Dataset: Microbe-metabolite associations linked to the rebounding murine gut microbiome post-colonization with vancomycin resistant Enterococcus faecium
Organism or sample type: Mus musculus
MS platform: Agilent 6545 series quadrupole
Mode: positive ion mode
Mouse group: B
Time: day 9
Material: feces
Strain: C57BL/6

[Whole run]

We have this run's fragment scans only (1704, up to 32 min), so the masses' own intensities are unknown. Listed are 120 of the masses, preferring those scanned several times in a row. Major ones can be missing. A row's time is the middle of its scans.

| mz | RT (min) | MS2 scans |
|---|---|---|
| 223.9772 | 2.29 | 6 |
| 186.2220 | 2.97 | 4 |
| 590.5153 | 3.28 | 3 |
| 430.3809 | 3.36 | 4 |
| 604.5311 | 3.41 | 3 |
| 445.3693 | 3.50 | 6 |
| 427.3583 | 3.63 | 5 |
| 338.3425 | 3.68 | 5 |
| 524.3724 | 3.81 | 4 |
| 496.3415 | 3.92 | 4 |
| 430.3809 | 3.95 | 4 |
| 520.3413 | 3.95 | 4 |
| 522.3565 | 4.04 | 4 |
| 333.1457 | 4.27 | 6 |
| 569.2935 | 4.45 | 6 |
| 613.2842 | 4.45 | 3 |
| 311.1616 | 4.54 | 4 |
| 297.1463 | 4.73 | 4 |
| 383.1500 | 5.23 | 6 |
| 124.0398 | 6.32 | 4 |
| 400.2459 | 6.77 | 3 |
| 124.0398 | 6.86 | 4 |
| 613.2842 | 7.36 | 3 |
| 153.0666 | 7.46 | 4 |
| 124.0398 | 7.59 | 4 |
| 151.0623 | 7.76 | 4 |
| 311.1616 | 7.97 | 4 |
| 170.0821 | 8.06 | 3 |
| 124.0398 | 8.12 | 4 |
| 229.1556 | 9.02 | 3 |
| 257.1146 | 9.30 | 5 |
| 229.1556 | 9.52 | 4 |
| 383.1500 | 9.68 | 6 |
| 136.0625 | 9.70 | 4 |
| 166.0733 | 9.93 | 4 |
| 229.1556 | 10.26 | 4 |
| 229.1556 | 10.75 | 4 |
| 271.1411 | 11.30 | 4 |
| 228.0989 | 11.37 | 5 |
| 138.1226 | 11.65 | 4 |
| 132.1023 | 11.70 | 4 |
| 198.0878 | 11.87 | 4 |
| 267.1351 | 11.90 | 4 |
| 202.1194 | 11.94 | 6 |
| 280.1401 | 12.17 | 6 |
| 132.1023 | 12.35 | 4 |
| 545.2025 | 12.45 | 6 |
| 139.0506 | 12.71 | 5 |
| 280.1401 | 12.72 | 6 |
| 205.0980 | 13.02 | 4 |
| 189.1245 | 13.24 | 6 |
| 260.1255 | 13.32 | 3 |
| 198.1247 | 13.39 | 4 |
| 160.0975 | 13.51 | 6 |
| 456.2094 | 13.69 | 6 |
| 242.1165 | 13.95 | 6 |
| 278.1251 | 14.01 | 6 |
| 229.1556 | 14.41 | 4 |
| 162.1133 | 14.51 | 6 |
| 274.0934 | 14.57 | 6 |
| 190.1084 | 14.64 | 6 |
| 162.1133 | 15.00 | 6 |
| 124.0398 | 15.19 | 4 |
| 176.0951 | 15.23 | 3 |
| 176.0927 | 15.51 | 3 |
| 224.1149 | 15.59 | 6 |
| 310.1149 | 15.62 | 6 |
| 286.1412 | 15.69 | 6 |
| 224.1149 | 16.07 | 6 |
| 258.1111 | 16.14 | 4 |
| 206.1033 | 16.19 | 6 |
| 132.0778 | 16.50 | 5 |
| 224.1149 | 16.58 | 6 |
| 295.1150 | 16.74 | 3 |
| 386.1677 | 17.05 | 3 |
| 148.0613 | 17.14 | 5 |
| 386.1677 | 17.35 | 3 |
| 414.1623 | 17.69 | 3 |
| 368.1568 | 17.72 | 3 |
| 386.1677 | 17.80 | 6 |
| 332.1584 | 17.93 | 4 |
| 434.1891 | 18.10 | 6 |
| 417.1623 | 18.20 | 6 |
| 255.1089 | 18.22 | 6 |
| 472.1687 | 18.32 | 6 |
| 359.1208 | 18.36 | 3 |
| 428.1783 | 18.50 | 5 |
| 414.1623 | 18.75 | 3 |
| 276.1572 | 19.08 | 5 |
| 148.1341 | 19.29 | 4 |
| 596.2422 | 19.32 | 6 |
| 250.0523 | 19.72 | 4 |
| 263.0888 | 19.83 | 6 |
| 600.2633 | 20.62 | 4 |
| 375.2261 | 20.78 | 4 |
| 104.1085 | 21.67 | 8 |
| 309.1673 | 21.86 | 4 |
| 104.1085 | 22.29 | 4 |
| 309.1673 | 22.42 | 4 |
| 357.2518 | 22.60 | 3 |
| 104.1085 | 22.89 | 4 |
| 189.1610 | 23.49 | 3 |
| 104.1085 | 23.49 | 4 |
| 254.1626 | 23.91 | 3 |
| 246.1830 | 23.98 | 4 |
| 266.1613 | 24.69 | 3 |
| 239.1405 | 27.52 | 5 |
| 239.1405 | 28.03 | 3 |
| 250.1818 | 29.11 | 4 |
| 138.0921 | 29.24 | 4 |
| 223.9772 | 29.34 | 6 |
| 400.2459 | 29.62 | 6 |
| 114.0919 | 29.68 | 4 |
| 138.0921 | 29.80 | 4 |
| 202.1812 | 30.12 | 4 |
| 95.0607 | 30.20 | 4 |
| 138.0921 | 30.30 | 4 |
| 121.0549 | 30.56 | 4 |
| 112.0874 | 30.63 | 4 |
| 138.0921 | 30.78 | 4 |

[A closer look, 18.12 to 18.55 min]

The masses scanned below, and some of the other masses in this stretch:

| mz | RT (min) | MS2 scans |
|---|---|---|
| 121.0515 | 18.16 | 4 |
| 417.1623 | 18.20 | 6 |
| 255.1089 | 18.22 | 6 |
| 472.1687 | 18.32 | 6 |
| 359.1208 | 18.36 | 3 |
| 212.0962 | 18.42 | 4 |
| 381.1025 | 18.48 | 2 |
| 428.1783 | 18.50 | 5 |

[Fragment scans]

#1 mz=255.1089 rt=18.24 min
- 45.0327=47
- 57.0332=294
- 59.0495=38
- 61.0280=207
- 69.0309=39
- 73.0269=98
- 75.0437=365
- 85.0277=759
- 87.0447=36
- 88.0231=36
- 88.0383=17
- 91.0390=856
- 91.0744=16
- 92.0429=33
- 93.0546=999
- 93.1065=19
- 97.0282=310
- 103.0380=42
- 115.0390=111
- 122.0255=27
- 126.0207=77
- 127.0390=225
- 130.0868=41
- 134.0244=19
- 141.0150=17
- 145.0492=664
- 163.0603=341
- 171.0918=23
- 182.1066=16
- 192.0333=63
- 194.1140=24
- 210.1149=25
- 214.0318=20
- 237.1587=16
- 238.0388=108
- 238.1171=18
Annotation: Likely formula C9H18O8 ([M+H]+, ion C9H19O8+).
Candidates for C9H18O8 [M+H]+, with the chance of each:
- OCC(O)COC1OC(CO)C(O)C(O)C1O, p=52%
- 2-(alpha-galactosyl)glycerol, OCC(CO)OC1OC(CO)C(O)C(O)C1O, p=23%
- OCC(O)COC1(O)COC(C(O)CO)C1O, p=3%
- not listed, p=22%
Peak assignments:
- m/z 45.0327 C2H5O+
- m/z 57.0332 C3H5O+ loss of C6H14O7
- m/z 61.0280 C2H5O2+ loss of C7H14O6
- m/z 75.0437 C3H7O2+ loss of C6H12O6
- m/z 85.0277 C4H5O2+
- m/z 91.0390 C3H7O3+ loss of C6H12O5
- m/z 93.0546 C3H9O3+ loss of C6H10O5
- m/z 97.0282 C5H5O2+
- m/z 103.0380 C4H7O3+ loss of C5H12O5
- m/z 115.0390 C5H7O3+
- m/z 127.0390 C6H7O3+
- m/z 145.0492 C6H9O4+
- m/z 163.0603 C6H11O5+ loss of C3H8O3

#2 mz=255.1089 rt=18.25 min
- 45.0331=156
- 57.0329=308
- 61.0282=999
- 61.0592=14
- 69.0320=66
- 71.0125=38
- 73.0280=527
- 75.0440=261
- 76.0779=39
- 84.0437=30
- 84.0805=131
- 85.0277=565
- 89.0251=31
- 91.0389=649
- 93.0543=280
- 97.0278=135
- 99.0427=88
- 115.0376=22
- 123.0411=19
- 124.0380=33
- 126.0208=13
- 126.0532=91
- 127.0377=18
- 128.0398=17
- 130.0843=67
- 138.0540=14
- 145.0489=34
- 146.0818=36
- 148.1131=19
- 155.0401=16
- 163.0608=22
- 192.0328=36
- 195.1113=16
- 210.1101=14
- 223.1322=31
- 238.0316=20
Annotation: Mass differences fit C6H10O5 to 93.0543, C6H12O6 to 75.0440. Fragments with one fitting formula: 93.0543 C3H9O3+, 91.0389 C3H7O3+, 85.0277 C4H5O2+, 84.0805 C5H10N+, 75.0440 C3H7O2+, 73.0280 C3H5O2+, 61.0282 C2H5O2+, 57.0329 C3H5O+, 45.0331 C2H5O+.

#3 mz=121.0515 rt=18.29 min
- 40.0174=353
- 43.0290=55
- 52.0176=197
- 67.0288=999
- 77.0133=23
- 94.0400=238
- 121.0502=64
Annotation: Putatively Purine (C5H4N4, [M+H]+): c1ncc2nc[nH]c2n1.
Peak assignments:
- m/z 40.0174 C2H2N+ loss of C3H3N3
- m/z 52.0176 C3H2N+ loss of C2H3N3
- m/z 67.0288 C3H3N2+ loss of C2H2N2
- m/z 94.0400 C4H4N3+ loss of HCN
- m/z 121.0502 precursor

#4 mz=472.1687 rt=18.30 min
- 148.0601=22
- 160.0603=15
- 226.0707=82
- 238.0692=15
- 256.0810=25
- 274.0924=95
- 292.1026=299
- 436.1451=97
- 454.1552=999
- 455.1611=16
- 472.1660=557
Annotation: Likely formula C17H29NO14 ([M+H]+, ion C17H30NO14+).
Candidates for C17H29NO14 [M+H]+, with the chance of each:
- O=C(O)CCC(NCC1(O)OCC(O)C(OC2OC(CO)C(O)C(O)C2O)C1O)C(=O)O, p=14%
- O=C(O)CCC(NCC1(O)OC(CO)C(OC2OC(CO)C(O)C(O)C2O)C1O)C(=O)O (in silico), p=5%
- not listed, p=81%
Peak assignments:
- m/z 226.0707 C10H12NO5+
- m/z 274.0924 C11H16NO7+ loss of C6H14O7
- m/z 292.1026 C11H18NO8+ loss of C6H12O6
- m/z 436.1451 C17H26NO12+ loss of 2 H2O
- m/z 454.1552 C17H28NO13+ loss of H2O
- m/z 472.1660 precursor

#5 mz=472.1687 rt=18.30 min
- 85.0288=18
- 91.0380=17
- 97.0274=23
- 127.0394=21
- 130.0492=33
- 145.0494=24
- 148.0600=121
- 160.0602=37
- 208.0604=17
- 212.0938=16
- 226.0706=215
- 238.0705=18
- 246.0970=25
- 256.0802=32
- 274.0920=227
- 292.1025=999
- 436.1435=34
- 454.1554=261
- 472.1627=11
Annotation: Likely formula C17H29NO14 ([M+H]+, ion C17H30NO14+).
Candidates for C17H29NO14 [M+H]+, with the chance of each:
- O=C(O)CCC(NCC1(O)OCC(O)C(OC2OC(CO)C(O)C(O)C2O)C1O)C(=O)O, p=14%
- O=C(O)CCC(NCC1(O)OC(CO)C(OC2OC(CO)C(O)C(O)C2O)C1O)C(=O)O (in silico), p=5%
- not listed, p=81%
Peak assignments:
- m/z 148.0600 C5H10NO4+
- m/z 226.0706 C10H12NO5+
- m/z 274.0920 C11H16NO7+ loss of C6H14O7
- m/z 292.1025 C11H18NO8+ loss of C6H12O6
- m/z 454.1554 C17H28NO13+ loss of H2O
- m/z 472.1627 precursor

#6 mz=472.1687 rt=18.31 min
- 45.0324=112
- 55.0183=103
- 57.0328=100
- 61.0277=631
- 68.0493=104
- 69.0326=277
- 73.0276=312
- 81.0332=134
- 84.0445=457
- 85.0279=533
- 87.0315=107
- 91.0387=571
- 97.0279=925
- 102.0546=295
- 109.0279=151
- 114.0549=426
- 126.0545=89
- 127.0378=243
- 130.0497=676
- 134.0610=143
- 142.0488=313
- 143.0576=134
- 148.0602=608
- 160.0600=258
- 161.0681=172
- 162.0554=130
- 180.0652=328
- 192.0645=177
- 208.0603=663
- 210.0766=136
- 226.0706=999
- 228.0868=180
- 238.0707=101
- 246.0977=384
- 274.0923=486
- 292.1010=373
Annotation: Likely formula C17H29NO14 ([M+H]+, ion C17H30NO14+).
Candidates for C17H29NO14 [M+H]+, with the chance of each:
- O=C(O)CCC(NCC1(O)OCC(O)C(OC2OC(CO)C(O)C(O)C2O)C1O)C(=O)O, p=6%
- O=C(O)CCC(NCC1(O)OC(CO)C(OC2OC(CO)C(O)C(O)C2O)C1O)C(=O)O (in silico), p=4%
- O=C(O)CCC(NCC(=O)C(O)C(OC1OC(CO)C(O)C(O)C1O)C(O)CO)C(=O)O (in silico), p=3%
- not listed, p=87%
Peak assignments:
- m/z 45.0324 C2H5O+
- m/z 55.0183 C3H3O+
- m/z 57.0328 C3H5O+
- m/z 61.0277 C2H5O2+
- m/z 68.0493 C4H6N+
- m/z 69.0326 C4H5O+
- m/z 73.0276 C3H5O2+
- m/z 81.0332 C5H5O+
- m/z 84.0445 C4H6NO+
- m/z 85.0279 C4H5O2+
- m/z 91.0387 C3H7O3+
- m/z 97.0279 C5H5O2+
- m/z 102.0546 C4H8NO2+
- m/z 109.0279 C6H5O2+
- m/z 114.0549 C5H8NO2+
- m/z 126.0545 C6H8NO2+
- m/z 127.0378 C6H7O3+
- m/z 130.0497 C5H8NO3+
- m/z 142.0488 C6H8NO3+
- m/z 148.0602 C5H10NO4+
- m/z 160.0600 C6H10NO4+
- m/z 162.0554 C9H8NO2+
- m/z 180.0652 C9H10NO3+
- m/z 192.0645 C10H10NO3+
- m/z 208.0603 C10H10NO4+
- m/z 226.0706 C10H12NO5+
- m/z 228.0868 C10H14NO5+
- m/z 238.0707 C11H12NO5+
- m/z 274.0923 C11H16NO7+ loss of C6H14O7
- m/z 292.1010 C11H18NO8+ loss of C6H12O6

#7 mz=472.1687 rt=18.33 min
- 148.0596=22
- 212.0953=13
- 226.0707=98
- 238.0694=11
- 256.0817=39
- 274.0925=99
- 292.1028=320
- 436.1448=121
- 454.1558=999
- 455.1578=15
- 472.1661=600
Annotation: Likely formula C17H29NO14 ([M+H]+, ion C17H30NO14+).
Candidates for C17H29NO14 [M+H]+, with the chance of each:
- O=C(O)CCC(NCC1(O)OCC(O)C(OC2OC(CO)C(O)C(O)C2O)C1O)C(=O)O, p=14%
- O=C(O)CCC(NCC1(O)OC(CO)C(OC2OC(CO)C(O)C(O)C2O)C1O)C(=O)O (in silico), p=5%
- not listed, p=81%
Peak assignments:
- m/z 226.0707 C10H12NO5+
- m/z 274.0925 C11H16NO7+ loss of C6H14O7
- m/z 292.1028 C11H18NO8+ loss of C6H12O6
- m/z 436.1448 C17H26NO12+ loss of 2 H2O
- m/z 454.1558 C17H28NO13+ loss of H2O
- m/z 472.1661 precursor

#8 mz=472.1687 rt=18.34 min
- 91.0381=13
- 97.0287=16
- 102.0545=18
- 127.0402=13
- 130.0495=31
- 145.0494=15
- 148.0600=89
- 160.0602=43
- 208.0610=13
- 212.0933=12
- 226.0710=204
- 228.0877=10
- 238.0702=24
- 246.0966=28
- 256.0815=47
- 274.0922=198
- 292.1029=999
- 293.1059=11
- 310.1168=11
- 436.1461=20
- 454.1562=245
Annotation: Likely formula C17H29NO14 ([M+H]+, ion C17H30NO14+).
Candidates for C17H29NO14 [M+H]+, with the chance of each:
- O=C(O)CCC(NCC1(O)OCC(O)C(OC2OC(CO)C(O)C(O)C2O)C1O)C(=O)O, p=14%
- O=C(O)CCC(NCC1(O)OC(CO)C(OC2OC(CO)C(O)C(O)C2O)C1O)C(=O)O (in silico), p=5%
- not listed, p=81%
Peak assignments:
- m/z 148.0600 C5H10NO4+
- m/z 160.0602 C6H10NO4+
- m/z 226.0710 C10H12NO5+
- m/z 256.0815 C11H14NO6+
- m/z 274.0922 C11H16NO7+ loss of C6H14O7
- m/z 292.1029 C11H18NO8+ loss of C6H12O6
- m/z 454.1562 C17H28NO13+ loss of H2O

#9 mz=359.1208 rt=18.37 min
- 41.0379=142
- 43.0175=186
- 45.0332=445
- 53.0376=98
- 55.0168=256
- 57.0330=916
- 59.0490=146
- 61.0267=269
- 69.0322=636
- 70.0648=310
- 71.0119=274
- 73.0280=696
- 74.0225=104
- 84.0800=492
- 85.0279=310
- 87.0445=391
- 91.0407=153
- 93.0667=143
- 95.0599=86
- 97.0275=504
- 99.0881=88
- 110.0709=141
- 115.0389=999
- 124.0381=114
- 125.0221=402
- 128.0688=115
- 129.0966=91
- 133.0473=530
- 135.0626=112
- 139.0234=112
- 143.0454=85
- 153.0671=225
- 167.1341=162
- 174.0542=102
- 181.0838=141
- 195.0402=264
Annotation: Fragments with one fitting formula: 143.0454 C5H7N2O3+, 115.0389 C5H7O3+, 110.0709 C5H8N3+, 95.0599 C5H7N2+, 85.0279 C4H5O2+, 84.0800 C5H10N+, 73.0280 C3H5O2+, 70.0648 C4H8N+, 59.0490 C3H7O+, 57.0330 C3H5O+, 45.0332 C2H5O+, 43.0175 C2H3O+, 41.0379 C3H5+. Possible markers: 84.0800 (lysine or pipecolate immonium), 70.0648 (proline immonium).

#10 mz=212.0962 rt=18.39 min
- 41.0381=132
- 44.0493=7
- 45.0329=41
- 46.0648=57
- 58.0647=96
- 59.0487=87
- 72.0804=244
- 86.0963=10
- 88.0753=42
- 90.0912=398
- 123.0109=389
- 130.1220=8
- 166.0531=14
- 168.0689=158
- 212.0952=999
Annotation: Ion formula C7H18NO4S+; adduct and structure open. Likely class: Organic sulfonic acids and derivatives.
Peak assignments:
- m/z 41.0381 C3H5+
- m/z 45.0329 C2H5O+ loss of C5H13NO3S
- m/z 46.0648 C2H8N+ loss of C5H10O4S
- m/z 58.0647 C3H8N+ loss of C4H10O4S
- m/z 59.0487 C3H7O+ loss of C4H11NO3S
- m/z 72.0804 C4H10N+ loss of C3H8O4S
- m/z 88.0753 C4H10NO+ loss of C3H8O3S
- m/z 90.0912 C4H12NO+ loss of C3H6O3S
- m/z 123.0109 C3H7O3S+ loss of C4H11NO
- m/z 168.0689 C5H14NO3S+ loss of C2H4O
- m/z 212.0952 precursor

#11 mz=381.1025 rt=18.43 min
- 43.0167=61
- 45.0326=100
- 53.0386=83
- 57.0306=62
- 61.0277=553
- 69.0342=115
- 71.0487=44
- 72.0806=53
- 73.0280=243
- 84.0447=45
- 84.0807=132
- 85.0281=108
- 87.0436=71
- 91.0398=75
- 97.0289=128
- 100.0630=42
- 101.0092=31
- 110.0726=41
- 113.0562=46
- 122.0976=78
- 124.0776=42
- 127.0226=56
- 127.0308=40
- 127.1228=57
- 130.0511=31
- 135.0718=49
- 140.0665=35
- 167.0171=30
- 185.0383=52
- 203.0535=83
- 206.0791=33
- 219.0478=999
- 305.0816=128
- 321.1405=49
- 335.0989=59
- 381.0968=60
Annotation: Mass differences fit C6H10O5 to 219.0478. Fragments with one fitting formula: 127.1228 C7H15N2+, 87.0436 C4H7O2+, 85.0281 C4H5O2+, 84.0807 C5H10N+, 73.0280 C3H5O2+, 72.0806 C4H10N+, 61.0277 C2H5O2+, 53.0386 C4H5+.

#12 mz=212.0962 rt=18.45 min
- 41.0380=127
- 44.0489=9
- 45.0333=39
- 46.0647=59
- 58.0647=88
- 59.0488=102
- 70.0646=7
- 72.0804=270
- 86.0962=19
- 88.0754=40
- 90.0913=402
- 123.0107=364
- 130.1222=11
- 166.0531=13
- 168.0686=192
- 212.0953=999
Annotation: Ion formula C7H18NO4S+; adduct and structure open. Likely class: Organic sulfonic acids and derivatives.
Peak assignments:
- m/z 41.0380 C3H5+
- m/z 45.0333 C2H5O+ loss of C5H13NO3S
- m/z 46.0647 C2H8N+ loss of C5H10O4S
- m/z 58.0647 C3H8N+ loss of C4H10O4S
- m/z 59.0488 C3H7O+ loss of C4H11NO3S
- m/z 72.0804 C4H10N+ loss of C3H8O4S
- m/z 86.0962 C5H12N+ loss of C2H6O4S
- m/z 88.0754 C4H10NO+ loss of C3H8O3S
- m/z 90.0913 C4H12NO+ loss of C3H6O3S
- m/z 123.0107 C3H7O3S+ loss of C4H11NO
- m/z 168.0686 C5H14NO3S+ loss of C2H4O
- m/z 212.0953 precursor

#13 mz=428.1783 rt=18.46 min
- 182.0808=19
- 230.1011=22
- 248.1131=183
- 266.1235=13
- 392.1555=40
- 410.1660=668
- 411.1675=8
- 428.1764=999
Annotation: Likely formula C16H29NO12 ([M+H]+, ion C16H30NO12+).
Candidates for C16H29NO12 [M+H]+, with the chance of each:
- O=C(O)CCCNCC1(O)OCC(O)C(OC2OC(CO)C(O)C(O)C2O)C1O (in silico), p=6%
- O=C(O)CCCNCC1(O)OC(CO)C(OC2OC(CO)C(O)C(O)C2O)C1O (in silico), p=4%
- not listed, p=90%
Peak assignments:
- m/z 248.1131 C10H18NO6+ loss of C6H12O6
- m/z 392.1555 C16H26NO10+ loss of 2 H2O
- m/z 410.1660 C16H28NO11+ loss of H2O
- m/z 428.1764 precursor

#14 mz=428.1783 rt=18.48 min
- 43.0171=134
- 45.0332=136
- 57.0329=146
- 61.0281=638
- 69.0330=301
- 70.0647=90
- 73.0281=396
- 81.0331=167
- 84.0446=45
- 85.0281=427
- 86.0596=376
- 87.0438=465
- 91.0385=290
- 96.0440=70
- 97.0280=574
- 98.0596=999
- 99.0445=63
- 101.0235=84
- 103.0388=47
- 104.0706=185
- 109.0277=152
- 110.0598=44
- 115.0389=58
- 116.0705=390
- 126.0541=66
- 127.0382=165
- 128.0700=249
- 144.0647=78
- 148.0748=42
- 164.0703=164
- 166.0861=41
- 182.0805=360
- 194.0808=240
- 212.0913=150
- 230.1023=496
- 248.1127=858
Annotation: Likely formula C16H29NO12 ([M+H]+, ion C16H30NO12+).
Peak assignments:
- m/z 43.0171 C2H3O+
- m/z 45.0332 C2H5O+
- m/z 57.0329 C3H5O+
- m/z 61.0281 C2H5O2+
- m/z 69.0330 C4H5O+
- m/z 70.0647 C4H8N+
- m/z 73.0281 C3H5O2+
- m/z 81.0331 C5H5O+
- m/z 84.0446 C4H6NO+
- m/z 85.0281 C4H5O2+
- m/z 86.0596 C4H8NO+
- m/z 87.0438 C4H7O2+
- m/z 91.0385 C3H7O3+
- m/z 96.0440 C5H6NO+
- m/z 97.0280 C5H5O2+
- m/z 98.0596 C5H8NO+
- m/z 99.0445 C5H7O2+
- m/z 101.0235 C4H5O3+
- m/z 103.0388 C4H7O3+
- m/z 104.0706 C4H10NO2+
- m/z 109.0277 C6H5O2+
- m/z 110.0598 C6H8NO+
- m/z 115.0389 C5H7O3+
- m/z 116.0705 C5H10NO2+
- m/z 126.0541 C6H8NO2+
- m/z 127.0382 C6H7O3+
- m/z 128.0700 C6H10NO2+
- m/z 144.0647 C6H10NO3+
- m/z 148.0748 C9H10NO+
- m/z 164.0703 C9H10NO2+
- m/z 166.0861 C9H12NO2+
- m/z 182.0805 C9H12NO3+
- m/z 194.0808 C10H12NO3+
- m/z 212.0913 C10H14NO4+
- m/z 230.1023 C10H16NO5+ loss of C6H14O7
- m/z 248.1127 C10H18NO6+ loss of C6H12O6

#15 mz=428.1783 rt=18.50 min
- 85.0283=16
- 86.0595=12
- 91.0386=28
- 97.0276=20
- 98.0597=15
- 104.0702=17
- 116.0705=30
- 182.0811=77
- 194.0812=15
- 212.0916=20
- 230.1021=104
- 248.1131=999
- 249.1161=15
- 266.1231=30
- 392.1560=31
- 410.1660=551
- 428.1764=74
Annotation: Likely formula C16H29NO12 ([M+H]+, ion C16H30NO12+).
Candidates for C16H29NO12 [M+H]+, with the chance of each:
- O=C(O)CCCNCC1(O)OCC(O)C(OC2OC(CO)C(O)C(O)C2O)C1O (in silico), p=6%
- O=C(O)CCCNCC1(O)OC(CO)C(OC2OC(CO)C(O)C(O)C2O)C1O (in silico), p=4%
- not listed, p=90%
Peak assignments:
- m/z 182.0811 C9H12NO3+
- m/z 230.1021 C10H16NO5+ loss of C6H14O7
- m/z 248.1131 C10H18NO6+ loss of C6H12O6
- m/z 410.1660 C16H28NO11+ loss of H2O
- m/z 428.1764 precursor

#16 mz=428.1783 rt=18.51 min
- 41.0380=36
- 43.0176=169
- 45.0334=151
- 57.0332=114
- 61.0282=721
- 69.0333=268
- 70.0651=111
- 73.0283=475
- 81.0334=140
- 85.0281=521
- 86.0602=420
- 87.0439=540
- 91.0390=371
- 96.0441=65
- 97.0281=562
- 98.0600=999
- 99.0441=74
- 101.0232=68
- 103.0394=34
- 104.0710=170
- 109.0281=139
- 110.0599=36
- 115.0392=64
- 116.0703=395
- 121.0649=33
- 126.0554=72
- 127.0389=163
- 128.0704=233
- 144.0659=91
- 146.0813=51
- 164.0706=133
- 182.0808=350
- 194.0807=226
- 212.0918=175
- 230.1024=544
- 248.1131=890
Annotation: Likely formula C16H29NO12 ([M+H]+, ion C16H30NO12+).
Peak assignments:
- m/z 43.0176 C2H3O+
- m/z 45.0334 C2H5O+
- m/z 57.0332 C3H5O+
- m/z 61.0282 C2H5O2+
- m/z 69.0333 C4H5O+
- m/z 70.0651 C4H8N+
- m/z 73.0283 C3H5O2+
- m/z 81.0334 C5H5O+
- m/z 85.0281 C4H5O2+
- m/z 86.0602 C4H8NO+
- m/z 87.0439 C4H7O2+
- m/z 91.0390 C3H7O3+
- m/z 96.0441 C5H6NO+
- m/z 97.0281 C5H5O2+
- m/z 98.0600 C5H8NO+
- m/z 99.0441 C5H7O2+
- m/z 101.0232 C4H5O3+
- m/z 104.0710 C4H10NO2+
- m/z 109.0281 C6H5O2+
- m/z 115.0392 C5H7O3+
- m/z 116.0703 C5H10NO2+
- m/z 126.0554 C6H8NO2+
- m/z 127.0389 C6H7O3+
- m/z 128.0704 C6H10NO2+
- m/z 144.0659 C6H10NO3+
- m/z 146.0813 C6H12NO3+
- m/z 164.0706 C9H10NO2+
- m/z 182.0808 C9H12NO3+
- m/z 194.0807 C10H12NO3+
- m/z 212.0918 C10H14NO4+
- m/z 230.1024 C10H16NO5+ loss of C6H14O7
- m/z 248.1131 C10H18NO6+ loss of C6H12O6

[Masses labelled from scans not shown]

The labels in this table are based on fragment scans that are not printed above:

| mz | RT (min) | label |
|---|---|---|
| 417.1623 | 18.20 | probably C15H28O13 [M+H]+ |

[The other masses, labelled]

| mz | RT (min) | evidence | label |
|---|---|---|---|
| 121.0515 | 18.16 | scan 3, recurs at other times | putatively Purine, C5H4N4 [M+H]+ (perhaps background, or a peak's tail) |
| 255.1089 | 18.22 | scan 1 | probably C9H18O8 [M+H]+ |
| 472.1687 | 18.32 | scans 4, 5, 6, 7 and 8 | probably C17H29NO14 [M+H]+ |
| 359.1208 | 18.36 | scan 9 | unassigned |
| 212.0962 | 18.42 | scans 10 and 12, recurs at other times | C7H18NO4S+ (perhaps background, or a peak's tail) |
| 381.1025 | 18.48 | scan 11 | unassigned |
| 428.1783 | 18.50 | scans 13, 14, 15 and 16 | probably C16H29NO12 [M+H]+ |